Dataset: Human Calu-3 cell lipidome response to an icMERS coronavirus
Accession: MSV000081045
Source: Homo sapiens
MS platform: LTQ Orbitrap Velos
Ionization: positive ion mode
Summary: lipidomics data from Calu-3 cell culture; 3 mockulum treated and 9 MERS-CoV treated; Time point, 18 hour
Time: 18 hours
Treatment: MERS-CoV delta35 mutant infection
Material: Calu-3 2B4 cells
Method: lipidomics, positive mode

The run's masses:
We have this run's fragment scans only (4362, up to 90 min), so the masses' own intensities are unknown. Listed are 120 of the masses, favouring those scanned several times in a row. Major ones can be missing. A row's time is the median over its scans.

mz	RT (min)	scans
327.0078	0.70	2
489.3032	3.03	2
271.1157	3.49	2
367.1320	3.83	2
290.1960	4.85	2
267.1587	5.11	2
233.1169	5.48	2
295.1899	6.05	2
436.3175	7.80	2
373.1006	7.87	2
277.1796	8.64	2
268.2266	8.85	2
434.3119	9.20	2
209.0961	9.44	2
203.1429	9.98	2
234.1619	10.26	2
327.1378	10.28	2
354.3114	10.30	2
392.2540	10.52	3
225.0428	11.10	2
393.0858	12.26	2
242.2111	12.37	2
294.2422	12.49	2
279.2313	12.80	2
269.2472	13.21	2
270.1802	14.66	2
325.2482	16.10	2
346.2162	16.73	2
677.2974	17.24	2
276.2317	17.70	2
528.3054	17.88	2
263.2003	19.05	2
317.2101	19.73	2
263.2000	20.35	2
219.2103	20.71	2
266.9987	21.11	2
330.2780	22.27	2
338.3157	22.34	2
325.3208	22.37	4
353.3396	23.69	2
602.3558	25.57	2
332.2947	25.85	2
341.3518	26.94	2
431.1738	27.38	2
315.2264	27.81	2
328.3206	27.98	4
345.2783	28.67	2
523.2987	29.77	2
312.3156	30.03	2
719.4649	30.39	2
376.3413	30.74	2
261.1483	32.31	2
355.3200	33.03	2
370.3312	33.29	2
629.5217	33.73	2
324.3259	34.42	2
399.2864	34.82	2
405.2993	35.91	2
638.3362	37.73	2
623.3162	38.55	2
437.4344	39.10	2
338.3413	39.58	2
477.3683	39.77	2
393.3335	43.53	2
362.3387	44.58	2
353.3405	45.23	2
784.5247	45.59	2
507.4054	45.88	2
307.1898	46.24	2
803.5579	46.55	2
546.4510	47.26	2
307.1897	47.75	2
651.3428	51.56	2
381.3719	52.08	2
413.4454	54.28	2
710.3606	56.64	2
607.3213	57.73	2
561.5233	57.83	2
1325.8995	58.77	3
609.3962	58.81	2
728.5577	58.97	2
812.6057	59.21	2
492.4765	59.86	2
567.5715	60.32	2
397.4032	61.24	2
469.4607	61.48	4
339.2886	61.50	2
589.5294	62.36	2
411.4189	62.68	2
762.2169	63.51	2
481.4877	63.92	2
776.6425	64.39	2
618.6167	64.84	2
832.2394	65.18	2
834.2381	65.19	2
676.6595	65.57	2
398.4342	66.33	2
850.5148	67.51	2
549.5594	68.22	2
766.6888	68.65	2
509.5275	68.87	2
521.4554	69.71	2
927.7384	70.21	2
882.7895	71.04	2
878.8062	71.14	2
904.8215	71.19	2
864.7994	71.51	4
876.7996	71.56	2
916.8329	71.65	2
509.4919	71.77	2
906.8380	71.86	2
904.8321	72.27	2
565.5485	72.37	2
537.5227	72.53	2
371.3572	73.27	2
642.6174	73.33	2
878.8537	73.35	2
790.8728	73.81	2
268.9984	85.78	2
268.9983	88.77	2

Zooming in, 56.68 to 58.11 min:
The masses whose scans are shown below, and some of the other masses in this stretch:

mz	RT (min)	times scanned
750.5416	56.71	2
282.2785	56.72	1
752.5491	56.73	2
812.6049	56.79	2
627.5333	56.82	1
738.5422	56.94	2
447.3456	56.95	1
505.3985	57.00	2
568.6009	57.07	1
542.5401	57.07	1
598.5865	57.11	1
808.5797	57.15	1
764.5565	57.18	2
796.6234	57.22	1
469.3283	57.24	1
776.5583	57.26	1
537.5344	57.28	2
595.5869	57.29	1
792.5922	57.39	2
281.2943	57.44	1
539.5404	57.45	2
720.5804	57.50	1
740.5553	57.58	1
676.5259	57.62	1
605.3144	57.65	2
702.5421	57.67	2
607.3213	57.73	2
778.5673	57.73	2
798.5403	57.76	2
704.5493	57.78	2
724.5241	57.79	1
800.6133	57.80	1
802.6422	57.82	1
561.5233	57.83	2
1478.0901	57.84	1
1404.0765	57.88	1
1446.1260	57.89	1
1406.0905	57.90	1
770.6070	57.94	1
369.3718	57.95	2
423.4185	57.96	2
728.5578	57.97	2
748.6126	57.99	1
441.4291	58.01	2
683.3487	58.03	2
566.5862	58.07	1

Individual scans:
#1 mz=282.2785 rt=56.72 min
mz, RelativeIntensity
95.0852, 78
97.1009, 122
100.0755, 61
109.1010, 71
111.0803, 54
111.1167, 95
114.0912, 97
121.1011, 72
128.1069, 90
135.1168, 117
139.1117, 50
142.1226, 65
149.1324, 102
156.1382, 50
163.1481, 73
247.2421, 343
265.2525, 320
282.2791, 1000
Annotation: Tentatively the lipid FA 18:1 amide (C18H35NO, [M+H]+). (p = 0.61).
Peak formulas, by exact mass: 95.0852 C7H11+ (C11H25NO lost) | 97.1009 C7H13+ (C11H23NO lost) | 100.0755 C5H10NO+ (C13H26 lost) | 109.1010 C8H13+ (C10H23NO lost) | 111.0803 C7H11O+ (C11H25N lost) | 111.1167 C8H15+ (C10H21NO lost) | 114.0912 C6H12NO+ (C12H24 lost) | 121.1011 C9H13+ | 128.1069 C7H14NO+ (C11H22 lost) | 135.1168 C10H15+ | 139.1117 C9H15O+ (C9H21N lost) | 142.1226 C8H16NO+ (C10H20 lost) | 149.1324 C11H17+ | 156.1382 C9H18NO+ (C9H18 lost) | 247.2421 C18H31+ (H2O + NH3 lost) | 265.2525 C18H33O+ (NH3 lost) | 282.2791 C18H36NO+ (precursor)

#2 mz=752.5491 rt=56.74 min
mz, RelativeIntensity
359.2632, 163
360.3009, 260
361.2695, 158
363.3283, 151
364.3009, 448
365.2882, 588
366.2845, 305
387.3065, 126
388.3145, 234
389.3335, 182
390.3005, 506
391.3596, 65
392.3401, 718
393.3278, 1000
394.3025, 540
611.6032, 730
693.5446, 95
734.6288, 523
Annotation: Best ion formula, uncertain: C43H77NO7P+. The selected precursor is its M+2 isotope peak.

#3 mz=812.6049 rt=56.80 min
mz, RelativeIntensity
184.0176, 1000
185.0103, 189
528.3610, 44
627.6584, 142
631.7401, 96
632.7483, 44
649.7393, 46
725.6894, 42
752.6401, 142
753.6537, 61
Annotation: Best ion formula, uncertain: C46H85NO8P+. The selected precursor is its M+2 isotope peak.

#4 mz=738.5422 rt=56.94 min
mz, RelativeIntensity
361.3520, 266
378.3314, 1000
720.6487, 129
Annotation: Ion formula C42H77NO7P+; adduct and structure open. A better scan would help confirm this.

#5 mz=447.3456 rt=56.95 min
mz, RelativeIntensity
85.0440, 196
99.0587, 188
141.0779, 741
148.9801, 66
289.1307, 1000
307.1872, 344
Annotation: Best ion formula, uncertain: C28H47O4+. A better scan would help confirm this. Some main peaks are unassigned, so the spectrum may be mixed.

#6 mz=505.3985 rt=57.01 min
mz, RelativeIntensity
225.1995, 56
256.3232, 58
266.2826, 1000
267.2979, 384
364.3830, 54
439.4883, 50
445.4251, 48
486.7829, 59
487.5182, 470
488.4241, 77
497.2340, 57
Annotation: Best ion formula, uncertain: C30H53N2O4+. A better scan would help confirm this.

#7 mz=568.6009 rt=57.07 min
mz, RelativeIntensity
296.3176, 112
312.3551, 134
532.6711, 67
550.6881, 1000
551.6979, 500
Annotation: Likely inorganic or metal-containing ion. (p = 0.80)

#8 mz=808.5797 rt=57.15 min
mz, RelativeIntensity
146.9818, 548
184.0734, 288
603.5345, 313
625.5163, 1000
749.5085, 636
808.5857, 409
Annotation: Best ion formula, uncertain: C44H84NNaO8P+. (p = 0.64).
Peak formulas, by exact mass: 146.9818 C2H5NaO4P+ | 603.5345 C39H71O4+ | 749.5085 C41H75NaO8P+ (C3H9N lost) | 808.5857 C44H84NNaO8P+ (precursor)

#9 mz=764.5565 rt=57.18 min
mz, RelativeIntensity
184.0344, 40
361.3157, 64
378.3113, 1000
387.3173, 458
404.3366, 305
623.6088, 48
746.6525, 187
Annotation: Ion formula C44H79NO7P+; adduct and structure open. A better scan would help confirm this. (p = 0.91).
Peak formulas, by exact mass: 378.3113 C24H42O3+•

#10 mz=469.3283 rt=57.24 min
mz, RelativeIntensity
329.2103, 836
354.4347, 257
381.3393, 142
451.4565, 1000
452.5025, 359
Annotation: Best ion formula, uncertain: C28H46NaO4+.

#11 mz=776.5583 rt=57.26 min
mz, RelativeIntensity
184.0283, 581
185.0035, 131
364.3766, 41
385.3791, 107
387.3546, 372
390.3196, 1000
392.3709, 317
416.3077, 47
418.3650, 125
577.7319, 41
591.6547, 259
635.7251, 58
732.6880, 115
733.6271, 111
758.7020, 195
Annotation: Best ion formula, uncertain: C45H79NO7P+.

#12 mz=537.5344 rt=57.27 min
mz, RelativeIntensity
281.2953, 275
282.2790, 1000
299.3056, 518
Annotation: Likely N-[2-(hexadecanoylamino)ethyl]hexadecanamide, CCCCCCCCCCCCCCCC(=O)NCCNC(=O)CCCCCCCCCCCCCCC or a close isomer (C34H68N2O2, [M+H]+). (p = 0.73).
Peak formulas, by exact mass: 281.2953 C18H37N2+ | 282.2790 C18H36NO+ | 299.3056 C18H39N2O+

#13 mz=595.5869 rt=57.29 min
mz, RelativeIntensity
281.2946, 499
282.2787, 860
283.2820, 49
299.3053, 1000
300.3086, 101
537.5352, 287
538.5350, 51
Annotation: Formula candidates: C36H75N4O2+, score 0.17.

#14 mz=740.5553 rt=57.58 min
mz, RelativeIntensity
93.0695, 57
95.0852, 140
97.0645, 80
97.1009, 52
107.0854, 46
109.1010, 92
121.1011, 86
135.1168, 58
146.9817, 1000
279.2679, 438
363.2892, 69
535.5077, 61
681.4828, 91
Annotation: Ion C40H80NNaO7P+, likely [M+Na]+ of C40H80NO7P; structure open. (p = 0.86).
Peak formulas, by exact mass: 93.0695 C7H9+ | 95.0852 C7H11+ | 97.0645 C6H9O+ | 97.1009 C7H13+ | 107.0854 C8H11+ | 109.1010 C8H13+ | 121.1011 C9H13+ | 135.1168 C10H15+ | 146.9817 C2H5NaO4P+ | 279.2679 C19H35O+ | 363.2892 C23H39O3+ | 681.4828 C37H71NaO7P+ (C3H9N lost)

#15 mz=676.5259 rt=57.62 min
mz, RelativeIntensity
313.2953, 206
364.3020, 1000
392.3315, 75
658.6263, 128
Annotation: Ion formula C37H75NO7P+; adduct and structure open. A better scan would help confirm this.

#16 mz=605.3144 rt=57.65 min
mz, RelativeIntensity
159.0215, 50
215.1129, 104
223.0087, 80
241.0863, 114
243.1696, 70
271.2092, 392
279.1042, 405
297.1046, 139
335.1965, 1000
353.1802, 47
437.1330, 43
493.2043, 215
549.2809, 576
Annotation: Ion formula C33H51O6P2+; adduct and structure open. A better scan would help confirm this.

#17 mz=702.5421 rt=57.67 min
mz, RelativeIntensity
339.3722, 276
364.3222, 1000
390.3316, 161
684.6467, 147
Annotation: Ion C39H77NO7P+, likely [M+H]+ of C39H76NO7P; structure open. (p = 0.81). Class: Glycerophospholipids. A better scan would help confirm this.
Peak formulas, by exact mass: 364.3222 C23H42NO2+

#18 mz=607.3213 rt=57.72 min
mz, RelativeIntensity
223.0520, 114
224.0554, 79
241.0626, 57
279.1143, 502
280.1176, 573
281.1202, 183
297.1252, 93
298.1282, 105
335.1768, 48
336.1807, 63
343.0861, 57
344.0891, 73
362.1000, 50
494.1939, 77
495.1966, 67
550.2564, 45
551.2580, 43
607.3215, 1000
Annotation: Best ion formula, uncertain: C33H51O6P2+. The selected precursor is its M+2 isotope peak.

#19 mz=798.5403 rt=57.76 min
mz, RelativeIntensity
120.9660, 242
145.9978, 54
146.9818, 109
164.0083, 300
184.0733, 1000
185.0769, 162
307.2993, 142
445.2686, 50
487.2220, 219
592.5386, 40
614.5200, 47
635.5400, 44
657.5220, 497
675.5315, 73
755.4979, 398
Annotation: Ion formula C45H78NNaO7P+; adduct and structure open. (p = 0.92).
Peak formulas, by exact mass: 145.9978 C2H6NNaO3P+ | 146.9818 C2H5NaO4P+ | 164.0083 C2H8NNaO4P+ | 307.2993 C21H39O+ | 445.2686 C21H43NaO6P+ | 487.2220 C25H37NaO6P+ | 635.5400 C43H71O3+ (C2H7NNaO4P lost) | 755.4979 C43H73NaO7P+ (C2H5N lost)

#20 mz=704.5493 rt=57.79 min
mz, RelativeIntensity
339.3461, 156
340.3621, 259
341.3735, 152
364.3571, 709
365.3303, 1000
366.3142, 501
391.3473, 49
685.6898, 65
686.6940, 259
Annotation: Best ion formula, uncertain: C39H77NO7P+. The selected precursor is its M+2 isotope peak.

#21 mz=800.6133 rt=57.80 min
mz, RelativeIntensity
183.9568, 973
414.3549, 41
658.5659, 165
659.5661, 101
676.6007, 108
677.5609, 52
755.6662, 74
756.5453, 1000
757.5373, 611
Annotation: Best ion formula, uncertain: C45H87NO8P+. A better scan would help confirm this. Some main peaks are unassigned, so the spectrum may be mixed.

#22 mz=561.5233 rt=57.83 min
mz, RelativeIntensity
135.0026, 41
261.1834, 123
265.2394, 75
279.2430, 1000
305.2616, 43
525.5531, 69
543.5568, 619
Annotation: Best ion formula, uncertain: C37H69O3+. A better scan would help confirm this. Some main peaks are unassigned, so the spectrum may be mixed.

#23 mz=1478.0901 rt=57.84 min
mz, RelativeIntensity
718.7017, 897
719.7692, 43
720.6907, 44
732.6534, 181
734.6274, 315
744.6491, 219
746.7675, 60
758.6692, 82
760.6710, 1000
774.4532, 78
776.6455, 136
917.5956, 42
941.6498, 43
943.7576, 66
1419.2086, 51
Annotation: Best ion formula, uncertain: C82H156N2NaO14P2+. This ion alone may not settle the call. Some main peaks are unassigned, so the spectrum may be mixed.

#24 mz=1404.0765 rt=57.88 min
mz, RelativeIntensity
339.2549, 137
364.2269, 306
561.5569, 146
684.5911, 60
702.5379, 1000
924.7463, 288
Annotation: Best ion formula, uncertain: C78H153N2O14P2+. This ion alone may not settle the call. Some main peaks are unassigned, so the spectrum may be mixed.

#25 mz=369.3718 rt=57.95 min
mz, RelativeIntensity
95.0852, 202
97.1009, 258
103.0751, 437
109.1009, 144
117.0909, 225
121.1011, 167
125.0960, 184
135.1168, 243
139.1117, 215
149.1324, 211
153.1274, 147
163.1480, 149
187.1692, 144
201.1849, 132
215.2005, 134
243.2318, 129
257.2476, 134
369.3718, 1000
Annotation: Best ion formula, uncertain: C24H49O2+. (p = 0.89).
Peak formulas, by exact mass: 95.0852 C7H11+ | 97.1009 C7H13+ | 103.0751 C5H11O2+ | 109.1009 C8H13+ | 117.0909 C6H13O2+ | 121.1011 C9H13+ | 125.0960 C8H13O+ | 135.1168 C10H15+ | 139.1117 C9H15O+ | 149.1324 C11H17+ | 153.1274 C10H17O+ | 163.1480 C12H19+ | 187.1692 C11H23O2+ (C13H26 lost) | 201.1849 C12H25O2+ (C12H24 lost) | 215.2005 C13H27O2+ (C11H22 lost) | 243.2318 C15H31O2+ (C9H18 lost) | 257.2476 C16H33O2+ (C8H16 lost) | 369.3718 C24H49O2+ (precursor)

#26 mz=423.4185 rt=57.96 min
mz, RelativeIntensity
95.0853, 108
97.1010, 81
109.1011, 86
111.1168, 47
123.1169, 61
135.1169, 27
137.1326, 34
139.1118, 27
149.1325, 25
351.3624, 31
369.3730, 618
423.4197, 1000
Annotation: Formula candidates: C28H55O2+, score 0.90. If C28H55O2+: assigned product ions: 369.3730 C24H49O2+, 351.3624 C24H47O+, 149.1325 C11H17+, 139.1118 C9H15O+, 137.1326 C10H17+, 135.1169 C10H15+, 123.1169 C9H15+, 111.1168 C8H15+, 109.1011 C8H13+, 97.1010 C7H13+, 95.0853 C7H11+.

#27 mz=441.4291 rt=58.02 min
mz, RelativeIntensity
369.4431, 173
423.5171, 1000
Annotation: Best ion formula, uncertain: C28H57O3+. This ion alone may not settle the call. Some main peaks are unassigned, so the spectrum may be mixed.

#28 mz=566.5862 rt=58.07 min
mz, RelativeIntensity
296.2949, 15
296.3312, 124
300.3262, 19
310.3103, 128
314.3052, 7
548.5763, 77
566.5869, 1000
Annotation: Ion C37H76NO2+, likely [M+H]+ of C37H75NO2; structure open. (p = 0.87).
Peak formulas, by exact mass: 296.2949 C19H38NO+ | 296.3312 C20H42N+ | 300.3262 C19H42NO+ | 310.3103 C20H40NO+ | 314.3052 C19H40NO2+ | 548.5763 C37H74NO+ (H2O lost) | 566.5869 C37H76NO2+ (precursor)

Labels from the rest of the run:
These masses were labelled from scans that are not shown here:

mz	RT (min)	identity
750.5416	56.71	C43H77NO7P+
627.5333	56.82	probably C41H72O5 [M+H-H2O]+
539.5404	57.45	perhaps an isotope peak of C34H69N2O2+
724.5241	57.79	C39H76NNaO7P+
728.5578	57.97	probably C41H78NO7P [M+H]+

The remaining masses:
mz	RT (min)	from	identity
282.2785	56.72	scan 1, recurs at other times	tentatively FA 18:1 amide, C18H35NO [M+H]+, usually a lab contaminant (perhaps background, or a peak's tail)
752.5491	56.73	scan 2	perhaps an isotope peak of C43H77NO7P+
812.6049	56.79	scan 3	perhaps an isotope peak of C46H85NO8P+
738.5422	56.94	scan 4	probably C42H77NO7P+
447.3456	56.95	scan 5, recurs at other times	tentatively C28H47O4+ (the spectrum may be mixed) (perhaps background, or a peak's tail)
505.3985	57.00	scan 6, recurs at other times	tentatively C30H53N2O4+ (perhaps background, or a peak's tail)
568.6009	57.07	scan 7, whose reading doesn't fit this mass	not assigned
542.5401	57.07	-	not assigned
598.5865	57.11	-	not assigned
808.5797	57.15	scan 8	tentatively C44H84NNaO8P+
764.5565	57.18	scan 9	probably C44H79NO7P+
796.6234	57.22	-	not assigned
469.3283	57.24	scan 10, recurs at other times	tentatively C28H46NaO4+ (perhaps background, or a peak's tail)
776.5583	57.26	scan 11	tentatively C45H79NO7P+
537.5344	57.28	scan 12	likely N-[2-(hexadecanoylamino)ethyl]hexadecanamide or an isomer, C34H68N2O2 [M+H]+, usually a lab contaminant
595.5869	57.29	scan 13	not assigned
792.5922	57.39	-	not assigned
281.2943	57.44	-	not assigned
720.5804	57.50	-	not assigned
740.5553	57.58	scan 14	probably C40H80NO7P [M+Na]+
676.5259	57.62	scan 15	probably C37H75NO7P+
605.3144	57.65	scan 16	probably C33H51O6P2+
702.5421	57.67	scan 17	probably C39H76NO7P [M+H]+
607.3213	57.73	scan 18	perhaps an isotope peak of C33H51O6P2+
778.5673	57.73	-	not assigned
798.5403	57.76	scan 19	C45H78NNaO7P+
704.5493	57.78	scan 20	perhaps an isotope peak of C39H77NO7P+
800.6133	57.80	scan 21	tentatively C45H87NO8P+ (the spectrum may be mixed)
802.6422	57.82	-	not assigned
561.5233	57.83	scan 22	tentatively C37H69O3+ (the spectrum may be mixed)
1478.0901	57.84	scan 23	tentatively C82H156N2NaO14P2+ (the spectrum may be mixed)
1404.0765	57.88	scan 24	tentatively C78H153N2O14P2+ (the spectrum may be mixed)
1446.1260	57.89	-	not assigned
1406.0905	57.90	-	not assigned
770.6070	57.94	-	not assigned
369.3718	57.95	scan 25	tentatively C24H49O2+
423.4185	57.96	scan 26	not assigned
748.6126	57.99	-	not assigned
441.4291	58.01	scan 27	tentatively C28H57O3+ (the spectrum may be mixed)
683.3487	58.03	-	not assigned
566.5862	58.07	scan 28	probably C37H75NO2 [M+H]+